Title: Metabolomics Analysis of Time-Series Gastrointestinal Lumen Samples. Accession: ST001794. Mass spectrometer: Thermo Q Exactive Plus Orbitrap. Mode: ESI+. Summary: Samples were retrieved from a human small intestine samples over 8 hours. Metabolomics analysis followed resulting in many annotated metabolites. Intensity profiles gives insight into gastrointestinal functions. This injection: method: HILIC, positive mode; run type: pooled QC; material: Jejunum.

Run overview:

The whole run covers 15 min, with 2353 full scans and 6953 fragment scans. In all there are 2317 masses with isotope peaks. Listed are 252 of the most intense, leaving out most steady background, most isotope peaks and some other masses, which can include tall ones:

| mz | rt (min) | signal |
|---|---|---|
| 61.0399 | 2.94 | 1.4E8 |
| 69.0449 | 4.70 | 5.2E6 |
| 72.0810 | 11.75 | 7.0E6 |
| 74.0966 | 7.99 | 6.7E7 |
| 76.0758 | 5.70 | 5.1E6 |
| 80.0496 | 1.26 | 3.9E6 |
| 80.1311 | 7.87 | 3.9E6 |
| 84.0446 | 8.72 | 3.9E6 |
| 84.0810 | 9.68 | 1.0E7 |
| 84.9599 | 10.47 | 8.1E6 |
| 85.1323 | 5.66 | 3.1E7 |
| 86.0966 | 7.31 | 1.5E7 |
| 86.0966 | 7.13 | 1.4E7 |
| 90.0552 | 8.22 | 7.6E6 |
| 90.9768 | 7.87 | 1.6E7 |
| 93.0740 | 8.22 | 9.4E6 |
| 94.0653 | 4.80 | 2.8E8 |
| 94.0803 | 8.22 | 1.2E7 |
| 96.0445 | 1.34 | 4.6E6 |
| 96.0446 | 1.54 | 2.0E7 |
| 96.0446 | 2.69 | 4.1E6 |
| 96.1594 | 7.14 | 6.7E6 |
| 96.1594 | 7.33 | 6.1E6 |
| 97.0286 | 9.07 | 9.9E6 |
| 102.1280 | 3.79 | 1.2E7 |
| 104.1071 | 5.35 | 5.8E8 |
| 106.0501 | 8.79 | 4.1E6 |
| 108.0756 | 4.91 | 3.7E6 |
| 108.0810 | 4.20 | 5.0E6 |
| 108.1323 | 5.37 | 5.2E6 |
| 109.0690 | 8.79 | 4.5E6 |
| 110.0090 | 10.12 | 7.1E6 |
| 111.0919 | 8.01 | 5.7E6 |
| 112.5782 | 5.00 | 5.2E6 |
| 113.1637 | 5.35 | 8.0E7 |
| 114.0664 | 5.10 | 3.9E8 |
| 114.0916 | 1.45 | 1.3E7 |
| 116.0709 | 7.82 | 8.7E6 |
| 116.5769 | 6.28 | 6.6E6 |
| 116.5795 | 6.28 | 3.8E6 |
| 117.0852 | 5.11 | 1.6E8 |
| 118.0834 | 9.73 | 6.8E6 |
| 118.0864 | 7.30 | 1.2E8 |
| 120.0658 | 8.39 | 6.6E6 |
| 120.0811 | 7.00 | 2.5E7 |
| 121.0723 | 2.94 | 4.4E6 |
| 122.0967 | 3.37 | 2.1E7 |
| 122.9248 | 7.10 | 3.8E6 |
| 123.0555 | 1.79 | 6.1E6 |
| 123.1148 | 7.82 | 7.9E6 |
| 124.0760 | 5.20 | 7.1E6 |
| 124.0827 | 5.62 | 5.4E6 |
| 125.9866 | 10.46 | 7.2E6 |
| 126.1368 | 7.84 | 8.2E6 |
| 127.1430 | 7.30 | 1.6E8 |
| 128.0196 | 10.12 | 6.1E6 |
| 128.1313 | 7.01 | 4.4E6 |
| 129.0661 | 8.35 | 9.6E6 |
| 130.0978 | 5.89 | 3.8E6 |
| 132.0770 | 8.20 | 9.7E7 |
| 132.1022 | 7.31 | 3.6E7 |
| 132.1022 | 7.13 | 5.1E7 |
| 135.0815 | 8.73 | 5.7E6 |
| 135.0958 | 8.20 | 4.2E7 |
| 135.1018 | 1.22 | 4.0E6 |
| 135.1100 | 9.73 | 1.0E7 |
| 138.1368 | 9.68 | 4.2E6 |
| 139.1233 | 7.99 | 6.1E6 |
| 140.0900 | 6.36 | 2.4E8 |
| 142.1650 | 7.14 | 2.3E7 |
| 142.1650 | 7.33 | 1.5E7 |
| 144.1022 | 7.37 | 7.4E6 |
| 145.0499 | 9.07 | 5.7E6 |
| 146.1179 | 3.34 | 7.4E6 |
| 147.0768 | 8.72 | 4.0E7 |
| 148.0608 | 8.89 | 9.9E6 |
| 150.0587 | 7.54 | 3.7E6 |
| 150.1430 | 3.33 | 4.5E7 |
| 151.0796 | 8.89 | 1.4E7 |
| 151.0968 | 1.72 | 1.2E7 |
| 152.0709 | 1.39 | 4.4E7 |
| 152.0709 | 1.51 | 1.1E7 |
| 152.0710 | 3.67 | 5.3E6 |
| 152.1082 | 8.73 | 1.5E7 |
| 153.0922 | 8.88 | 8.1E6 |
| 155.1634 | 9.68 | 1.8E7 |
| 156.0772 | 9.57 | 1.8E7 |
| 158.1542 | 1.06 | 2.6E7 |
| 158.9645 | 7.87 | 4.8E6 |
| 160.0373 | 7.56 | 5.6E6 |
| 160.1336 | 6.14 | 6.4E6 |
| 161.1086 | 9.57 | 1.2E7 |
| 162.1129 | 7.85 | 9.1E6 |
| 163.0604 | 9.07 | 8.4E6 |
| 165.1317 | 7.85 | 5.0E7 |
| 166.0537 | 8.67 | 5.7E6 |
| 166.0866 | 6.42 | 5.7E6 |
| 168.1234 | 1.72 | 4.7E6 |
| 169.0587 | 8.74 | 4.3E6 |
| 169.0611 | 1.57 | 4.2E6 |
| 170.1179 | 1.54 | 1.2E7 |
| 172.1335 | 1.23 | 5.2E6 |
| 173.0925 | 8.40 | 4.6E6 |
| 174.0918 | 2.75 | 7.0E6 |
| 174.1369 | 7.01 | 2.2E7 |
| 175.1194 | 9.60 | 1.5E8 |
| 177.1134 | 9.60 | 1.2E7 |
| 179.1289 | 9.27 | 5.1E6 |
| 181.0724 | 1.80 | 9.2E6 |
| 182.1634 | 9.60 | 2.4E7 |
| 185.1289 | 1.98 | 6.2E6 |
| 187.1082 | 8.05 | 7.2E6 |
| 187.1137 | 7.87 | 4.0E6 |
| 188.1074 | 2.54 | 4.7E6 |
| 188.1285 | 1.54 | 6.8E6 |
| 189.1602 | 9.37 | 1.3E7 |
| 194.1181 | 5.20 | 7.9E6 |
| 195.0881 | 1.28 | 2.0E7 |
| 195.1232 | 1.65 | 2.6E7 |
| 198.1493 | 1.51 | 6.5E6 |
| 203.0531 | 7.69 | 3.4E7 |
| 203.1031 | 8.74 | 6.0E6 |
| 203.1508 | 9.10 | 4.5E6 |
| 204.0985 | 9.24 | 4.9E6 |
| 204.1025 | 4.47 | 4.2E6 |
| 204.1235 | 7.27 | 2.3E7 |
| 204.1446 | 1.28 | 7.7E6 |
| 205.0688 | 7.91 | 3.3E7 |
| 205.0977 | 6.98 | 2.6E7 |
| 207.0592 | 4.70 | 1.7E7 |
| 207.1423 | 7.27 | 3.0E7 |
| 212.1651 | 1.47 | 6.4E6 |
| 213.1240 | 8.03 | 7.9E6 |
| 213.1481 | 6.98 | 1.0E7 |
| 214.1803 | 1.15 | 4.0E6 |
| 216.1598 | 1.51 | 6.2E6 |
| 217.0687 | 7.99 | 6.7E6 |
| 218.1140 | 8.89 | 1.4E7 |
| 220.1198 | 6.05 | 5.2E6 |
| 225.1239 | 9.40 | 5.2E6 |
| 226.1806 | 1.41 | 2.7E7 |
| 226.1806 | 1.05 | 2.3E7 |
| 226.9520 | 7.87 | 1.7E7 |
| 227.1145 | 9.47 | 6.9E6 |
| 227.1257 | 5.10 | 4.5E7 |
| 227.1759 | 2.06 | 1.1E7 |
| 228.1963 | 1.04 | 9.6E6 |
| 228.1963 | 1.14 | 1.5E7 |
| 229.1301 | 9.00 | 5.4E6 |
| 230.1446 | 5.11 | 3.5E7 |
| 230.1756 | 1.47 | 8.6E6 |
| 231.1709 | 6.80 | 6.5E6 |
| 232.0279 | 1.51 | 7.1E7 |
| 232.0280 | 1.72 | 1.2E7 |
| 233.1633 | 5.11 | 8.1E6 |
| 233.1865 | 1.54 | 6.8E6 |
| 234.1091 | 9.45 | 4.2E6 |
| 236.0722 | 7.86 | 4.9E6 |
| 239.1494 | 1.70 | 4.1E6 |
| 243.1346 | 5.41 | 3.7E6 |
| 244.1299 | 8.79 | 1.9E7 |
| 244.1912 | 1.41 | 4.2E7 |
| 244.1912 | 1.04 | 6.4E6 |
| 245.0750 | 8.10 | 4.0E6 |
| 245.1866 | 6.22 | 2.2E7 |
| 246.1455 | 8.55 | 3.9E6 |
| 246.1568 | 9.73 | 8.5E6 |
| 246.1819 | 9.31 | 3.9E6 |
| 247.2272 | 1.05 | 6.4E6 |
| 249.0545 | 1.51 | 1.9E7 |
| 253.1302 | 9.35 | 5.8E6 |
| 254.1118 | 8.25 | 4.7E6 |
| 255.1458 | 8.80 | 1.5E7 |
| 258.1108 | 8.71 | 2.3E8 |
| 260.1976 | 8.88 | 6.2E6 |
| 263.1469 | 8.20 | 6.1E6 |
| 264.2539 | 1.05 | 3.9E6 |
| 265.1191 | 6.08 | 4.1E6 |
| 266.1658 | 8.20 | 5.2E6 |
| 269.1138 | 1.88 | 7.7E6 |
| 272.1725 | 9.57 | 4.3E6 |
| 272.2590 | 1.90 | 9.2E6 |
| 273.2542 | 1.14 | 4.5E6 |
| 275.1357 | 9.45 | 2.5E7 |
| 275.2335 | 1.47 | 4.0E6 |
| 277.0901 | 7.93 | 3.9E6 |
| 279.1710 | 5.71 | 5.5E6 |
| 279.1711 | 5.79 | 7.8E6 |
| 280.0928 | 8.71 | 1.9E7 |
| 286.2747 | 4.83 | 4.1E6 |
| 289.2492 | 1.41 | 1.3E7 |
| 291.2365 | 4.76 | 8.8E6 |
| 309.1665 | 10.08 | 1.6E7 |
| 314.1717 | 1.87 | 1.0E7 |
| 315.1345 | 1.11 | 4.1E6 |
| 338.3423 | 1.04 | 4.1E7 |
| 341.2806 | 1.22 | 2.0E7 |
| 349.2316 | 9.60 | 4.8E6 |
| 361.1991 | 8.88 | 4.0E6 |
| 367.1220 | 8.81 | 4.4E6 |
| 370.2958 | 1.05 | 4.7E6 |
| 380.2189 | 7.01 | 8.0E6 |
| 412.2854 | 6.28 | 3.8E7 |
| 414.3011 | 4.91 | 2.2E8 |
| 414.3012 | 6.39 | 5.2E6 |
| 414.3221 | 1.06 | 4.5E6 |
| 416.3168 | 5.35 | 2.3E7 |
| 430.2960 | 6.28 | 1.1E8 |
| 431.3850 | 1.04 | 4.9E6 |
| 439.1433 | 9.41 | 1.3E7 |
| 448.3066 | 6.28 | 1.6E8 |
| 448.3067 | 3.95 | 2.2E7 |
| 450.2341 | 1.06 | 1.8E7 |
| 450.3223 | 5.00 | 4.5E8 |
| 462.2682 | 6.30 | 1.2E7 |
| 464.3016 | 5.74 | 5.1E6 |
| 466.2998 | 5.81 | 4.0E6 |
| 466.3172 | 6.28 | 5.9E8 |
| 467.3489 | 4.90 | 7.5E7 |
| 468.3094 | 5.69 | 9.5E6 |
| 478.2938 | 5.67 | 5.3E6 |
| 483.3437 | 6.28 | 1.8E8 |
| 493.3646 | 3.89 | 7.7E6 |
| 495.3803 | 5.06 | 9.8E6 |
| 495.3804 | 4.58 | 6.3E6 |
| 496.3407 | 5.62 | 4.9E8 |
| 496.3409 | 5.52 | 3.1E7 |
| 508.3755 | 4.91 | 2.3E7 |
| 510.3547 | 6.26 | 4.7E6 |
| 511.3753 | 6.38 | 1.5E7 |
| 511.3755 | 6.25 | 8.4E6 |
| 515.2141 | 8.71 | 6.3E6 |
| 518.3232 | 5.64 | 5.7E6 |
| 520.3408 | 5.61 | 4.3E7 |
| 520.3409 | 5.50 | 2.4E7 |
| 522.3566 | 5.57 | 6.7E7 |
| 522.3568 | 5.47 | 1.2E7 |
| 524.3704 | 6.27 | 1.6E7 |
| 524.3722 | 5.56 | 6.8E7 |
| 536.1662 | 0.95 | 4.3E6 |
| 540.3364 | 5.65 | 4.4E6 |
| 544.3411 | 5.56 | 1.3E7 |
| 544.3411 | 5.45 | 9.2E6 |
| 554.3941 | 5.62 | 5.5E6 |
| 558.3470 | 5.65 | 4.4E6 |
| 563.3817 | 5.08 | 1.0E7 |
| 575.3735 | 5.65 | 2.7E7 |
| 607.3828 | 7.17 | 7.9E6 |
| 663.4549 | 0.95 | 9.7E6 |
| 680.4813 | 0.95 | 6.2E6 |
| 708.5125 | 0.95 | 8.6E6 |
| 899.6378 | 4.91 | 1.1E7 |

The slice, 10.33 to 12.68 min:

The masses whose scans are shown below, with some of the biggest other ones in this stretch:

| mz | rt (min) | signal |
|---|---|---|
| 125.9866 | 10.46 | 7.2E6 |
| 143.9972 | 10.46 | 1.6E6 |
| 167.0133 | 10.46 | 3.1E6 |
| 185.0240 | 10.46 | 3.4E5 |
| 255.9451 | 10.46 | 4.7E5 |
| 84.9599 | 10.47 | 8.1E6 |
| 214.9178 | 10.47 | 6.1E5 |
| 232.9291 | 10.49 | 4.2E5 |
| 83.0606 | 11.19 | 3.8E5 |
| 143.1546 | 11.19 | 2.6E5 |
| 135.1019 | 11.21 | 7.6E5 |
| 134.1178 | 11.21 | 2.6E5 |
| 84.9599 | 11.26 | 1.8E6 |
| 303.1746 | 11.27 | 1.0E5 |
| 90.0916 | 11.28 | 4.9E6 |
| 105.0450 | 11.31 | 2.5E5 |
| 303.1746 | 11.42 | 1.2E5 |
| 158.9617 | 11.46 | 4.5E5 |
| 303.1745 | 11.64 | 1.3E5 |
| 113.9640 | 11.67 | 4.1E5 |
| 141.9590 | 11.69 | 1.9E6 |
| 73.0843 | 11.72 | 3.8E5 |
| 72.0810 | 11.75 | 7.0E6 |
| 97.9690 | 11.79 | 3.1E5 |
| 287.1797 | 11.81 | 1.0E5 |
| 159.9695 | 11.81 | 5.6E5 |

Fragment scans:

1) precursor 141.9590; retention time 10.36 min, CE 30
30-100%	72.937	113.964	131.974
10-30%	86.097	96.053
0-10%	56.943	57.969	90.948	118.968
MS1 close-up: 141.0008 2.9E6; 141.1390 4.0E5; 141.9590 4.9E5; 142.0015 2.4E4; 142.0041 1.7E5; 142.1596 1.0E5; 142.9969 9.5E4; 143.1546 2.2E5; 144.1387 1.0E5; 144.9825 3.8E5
Likely inorganic or metal-containing ion. (p = 0.80)

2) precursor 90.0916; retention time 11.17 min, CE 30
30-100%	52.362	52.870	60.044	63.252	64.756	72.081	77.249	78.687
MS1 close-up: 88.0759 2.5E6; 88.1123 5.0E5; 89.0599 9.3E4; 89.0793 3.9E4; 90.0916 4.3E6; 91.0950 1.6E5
Ion C4H12NO+, likely [M+H]+ of C4H11NO; structure open. Some main peaks are unassigned, so the spectrum may be mixed.

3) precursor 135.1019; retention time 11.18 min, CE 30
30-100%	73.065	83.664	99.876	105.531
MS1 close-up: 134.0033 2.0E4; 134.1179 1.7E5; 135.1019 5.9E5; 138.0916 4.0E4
Ion formula C6H15O3+; adduct and structure open. This scan alone may not settle the call. Some main peaks are unassigned, so the spectrum may be mixed.

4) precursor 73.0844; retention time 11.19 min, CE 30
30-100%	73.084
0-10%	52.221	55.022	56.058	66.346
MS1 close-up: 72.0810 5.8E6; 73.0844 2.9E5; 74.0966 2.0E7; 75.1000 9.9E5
Ion formula C4H10N+; adduct and structure open. The selected precursor is its M+1 isotope peak.

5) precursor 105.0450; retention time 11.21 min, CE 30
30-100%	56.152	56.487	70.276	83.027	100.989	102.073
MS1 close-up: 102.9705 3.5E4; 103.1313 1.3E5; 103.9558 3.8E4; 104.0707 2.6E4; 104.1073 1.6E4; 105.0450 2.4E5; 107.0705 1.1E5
Tentative composition C6H5N2+. Some main peaks are unassigned, so the spectrum may be mixed.

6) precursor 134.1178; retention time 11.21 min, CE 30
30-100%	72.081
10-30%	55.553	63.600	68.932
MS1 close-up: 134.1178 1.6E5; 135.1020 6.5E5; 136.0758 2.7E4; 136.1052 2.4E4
Ion C6H16NO2+, likely [M+H]+ of C6H15NO2; structure open. This scan alone may not settle the call. (p = 0.83).
Peaks:
- 72.081 C4H10N+ (loss of C2H6O2)
Ranked candidates for C6H15NO2 [M+H]+:
- 11% 2-(2-(Dimethylamino)ethoxy)ethanol, CN(C)CCOCCO
- 4% 2-(3-amino-2-methylpropoxy)ethanol, CC(CN)COCCO
- 85% not listed

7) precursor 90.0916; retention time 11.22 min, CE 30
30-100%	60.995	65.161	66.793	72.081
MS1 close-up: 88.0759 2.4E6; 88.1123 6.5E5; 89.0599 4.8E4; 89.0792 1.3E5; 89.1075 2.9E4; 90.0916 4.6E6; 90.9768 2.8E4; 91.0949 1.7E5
Ion C4H12NO+, likely [M+H]+ of C4H11NO; structure open. Some main peaks are unassigned, so the spectrum may be mixed.

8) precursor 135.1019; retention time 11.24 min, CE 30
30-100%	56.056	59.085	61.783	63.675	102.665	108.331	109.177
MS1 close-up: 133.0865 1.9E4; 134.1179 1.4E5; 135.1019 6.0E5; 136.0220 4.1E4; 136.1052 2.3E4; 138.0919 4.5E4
Tentative composition C6H15O3+. This scan alone may not settle the call. Some main peaks are unassigned, so the spectrum may be mixed.

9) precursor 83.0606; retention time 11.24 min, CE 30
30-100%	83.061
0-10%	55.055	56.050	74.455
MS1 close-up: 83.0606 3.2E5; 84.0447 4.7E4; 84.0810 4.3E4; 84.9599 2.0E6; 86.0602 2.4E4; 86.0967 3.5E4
Ion C4H7N2+, likely [M+H]+ of C4H6N2; structure open.

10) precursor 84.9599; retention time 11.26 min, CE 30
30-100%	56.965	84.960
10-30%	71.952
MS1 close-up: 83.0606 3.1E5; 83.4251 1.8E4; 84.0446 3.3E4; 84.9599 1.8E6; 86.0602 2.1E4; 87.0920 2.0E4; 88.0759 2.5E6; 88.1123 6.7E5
Likely inorganic or metal-containing ion. This scan alone may not settle the call. (p = 0.78)

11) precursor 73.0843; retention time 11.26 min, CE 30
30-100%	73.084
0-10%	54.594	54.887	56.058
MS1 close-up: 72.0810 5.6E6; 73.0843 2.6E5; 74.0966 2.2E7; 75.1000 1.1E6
Ion formula C4H10N+; adduct and structure open. The selected precursor is its M+1 isotope peak.

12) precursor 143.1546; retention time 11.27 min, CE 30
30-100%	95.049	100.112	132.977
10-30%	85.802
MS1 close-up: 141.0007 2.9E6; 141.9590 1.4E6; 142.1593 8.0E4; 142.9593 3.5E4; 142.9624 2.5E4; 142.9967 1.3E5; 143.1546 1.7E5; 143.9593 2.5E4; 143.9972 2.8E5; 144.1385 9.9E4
Ion C8H19N2+, likely [M+H]+ of C8H18N2; structure open. Some main peaks are unassigned, so the spectrum may be mixed. The spectrum may be mixed.

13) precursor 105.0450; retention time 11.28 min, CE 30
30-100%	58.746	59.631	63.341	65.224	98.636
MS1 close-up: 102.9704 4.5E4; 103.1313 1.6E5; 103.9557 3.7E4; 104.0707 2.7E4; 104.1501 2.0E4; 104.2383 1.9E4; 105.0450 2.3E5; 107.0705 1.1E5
Tentative composition C6H5N2+. Possibly formed in the source. Some main peaks are unassigned, so the spectrum may be mixed.

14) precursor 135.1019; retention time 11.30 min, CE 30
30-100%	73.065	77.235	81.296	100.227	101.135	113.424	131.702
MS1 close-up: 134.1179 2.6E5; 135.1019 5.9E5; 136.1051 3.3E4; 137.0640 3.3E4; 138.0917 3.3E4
Ion formula C6H15O3+; adduct and structure open. This scan alone may not settle the call. Some main peaks are unassigned, so the spectrum may be mixed.

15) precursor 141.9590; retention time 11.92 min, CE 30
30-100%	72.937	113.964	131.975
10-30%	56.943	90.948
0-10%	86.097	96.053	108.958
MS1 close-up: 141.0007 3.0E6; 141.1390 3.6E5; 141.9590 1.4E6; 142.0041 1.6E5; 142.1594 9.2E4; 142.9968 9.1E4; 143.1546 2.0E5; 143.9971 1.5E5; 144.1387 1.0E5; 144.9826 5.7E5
Likely inorganic or metal-containing ion. (p = 0.80)

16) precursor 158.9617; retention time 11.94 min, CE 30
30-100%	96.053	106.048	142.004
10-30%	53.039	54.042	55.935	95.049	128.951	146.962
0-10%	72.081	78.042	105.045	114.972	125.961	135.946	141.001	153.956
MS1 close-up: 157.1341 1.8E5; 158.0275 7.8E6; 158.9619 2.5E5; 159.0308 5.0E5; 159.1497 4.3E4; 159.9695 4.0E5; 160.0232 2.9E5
Unassigned. The spectrum may be mixed.

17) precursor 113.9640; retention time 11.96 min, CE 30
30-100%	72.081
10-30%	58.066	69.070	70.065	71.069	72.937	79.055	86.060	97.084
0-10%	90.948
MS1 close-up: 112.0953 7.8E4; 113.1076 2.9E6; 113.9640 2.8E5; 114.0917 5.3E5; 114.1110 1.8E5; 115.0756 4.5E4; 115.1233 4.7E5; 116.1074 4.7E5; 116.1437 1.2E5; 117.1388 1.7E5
Unassigned. The spectrum may be mixed.

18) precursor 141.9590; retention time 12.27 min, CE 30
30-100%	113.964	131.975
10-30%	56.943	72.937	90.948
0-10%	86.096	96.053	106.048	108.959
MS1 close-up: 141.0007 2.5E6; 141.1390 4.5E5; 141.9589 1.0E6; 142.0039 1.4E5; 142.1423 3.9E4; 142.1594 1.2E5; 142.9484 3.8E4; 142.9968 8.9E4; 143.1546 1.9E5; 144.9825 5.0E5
Likely inorganic or metal-containing ion. (p = 0.80)

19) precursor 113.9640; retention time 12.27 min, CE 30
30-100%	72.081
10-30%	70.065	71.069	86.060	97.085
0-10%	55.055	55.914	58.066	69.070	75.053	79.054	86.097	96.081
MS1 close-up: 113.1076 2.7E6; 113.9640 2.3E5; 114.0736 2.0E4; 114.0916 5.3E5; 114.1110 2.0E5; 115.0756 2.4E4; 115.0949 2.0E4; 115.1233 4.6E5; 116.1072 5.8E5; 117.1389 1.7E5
Unassigned. The spectrum may be mixed.

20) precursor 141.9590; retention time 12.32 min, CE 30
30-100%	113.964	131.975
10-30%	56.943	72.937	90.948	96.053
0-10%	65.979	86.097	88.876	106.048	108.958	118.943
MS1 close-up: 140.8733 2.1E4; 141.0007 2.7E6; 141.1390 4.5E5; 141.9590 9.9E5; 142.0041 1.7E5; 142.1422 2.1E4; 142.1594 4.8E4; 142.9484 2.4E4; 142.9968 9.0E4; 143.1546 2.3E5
Likely inorganic or metal-containing ion. (p = 0.80)

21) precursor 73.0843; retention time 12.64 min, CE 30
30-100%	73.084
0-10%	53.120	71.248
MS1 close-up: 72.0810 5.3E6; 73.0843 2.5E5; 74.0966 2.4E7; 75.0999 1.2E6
Ion formula C4H10N+; adduct and structure open. The selected precursor is its M+1 isotope peak.

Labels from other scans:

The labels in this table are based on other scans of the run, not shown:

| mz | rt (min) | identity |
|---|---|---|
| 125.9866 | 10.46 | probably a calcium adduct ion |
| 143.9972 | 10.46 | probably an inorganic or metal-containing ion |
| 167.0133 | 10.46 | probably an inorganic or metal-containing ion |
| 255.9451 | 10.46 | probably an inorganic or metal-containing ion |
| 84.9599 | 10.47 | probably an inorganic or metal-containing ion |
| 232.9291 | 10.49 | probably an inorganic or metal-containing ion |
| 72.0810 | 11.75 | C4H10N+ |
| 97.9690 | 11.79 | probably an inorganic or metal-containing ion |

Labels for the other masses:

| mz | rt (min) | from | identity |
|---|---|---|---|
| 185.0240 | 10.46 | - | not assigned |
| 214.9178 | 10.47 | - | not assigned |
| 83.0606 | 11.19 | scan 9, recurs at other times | probably C4H6N2 [M+H]+ (perhaps background, or a peak's tail) |
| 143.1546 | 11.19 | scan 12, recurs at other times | probably C8H18N2 [M+H]+ (the spectrum may be mixed) (perhaps background, or a peak's tail) |
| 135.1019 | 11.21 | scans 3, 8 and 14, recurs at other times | probably C6H15O3+ (the spectrum may be mixed) (perhaps background, or a peak's tail) |
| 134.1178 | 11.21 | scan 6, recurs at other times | probably C6H15NO2 [M+H]+ (perhaps background, or a peak's tail) |
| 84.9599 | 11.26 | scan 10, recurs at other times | probably an inorganic or metal-containing ion (perhaps background, or a peak's tail) |
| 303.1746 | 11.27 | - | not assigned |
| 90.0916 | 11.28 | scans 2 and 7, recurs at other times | probably C4H11NO [M+H]+ (the spectrum may be mixed) (perhaps background, or a peak's tail) |
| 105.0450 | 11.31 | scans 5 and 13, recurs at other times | tentatively C6H5N2+ (the spectrum may be mixed) (perhaps background, or a peak's tail) |
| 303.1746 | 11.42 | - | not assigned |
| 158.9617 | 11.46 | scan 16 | not assigned |
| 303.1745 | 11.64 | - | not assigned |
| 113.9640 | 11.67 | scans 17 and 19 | not assigned |
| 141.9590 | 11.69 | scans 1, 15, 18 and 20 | probably an inorganic or metal-containing ion |
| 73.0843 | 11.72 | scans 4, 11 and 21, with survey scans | probably an isotope peak of 72.0810 |
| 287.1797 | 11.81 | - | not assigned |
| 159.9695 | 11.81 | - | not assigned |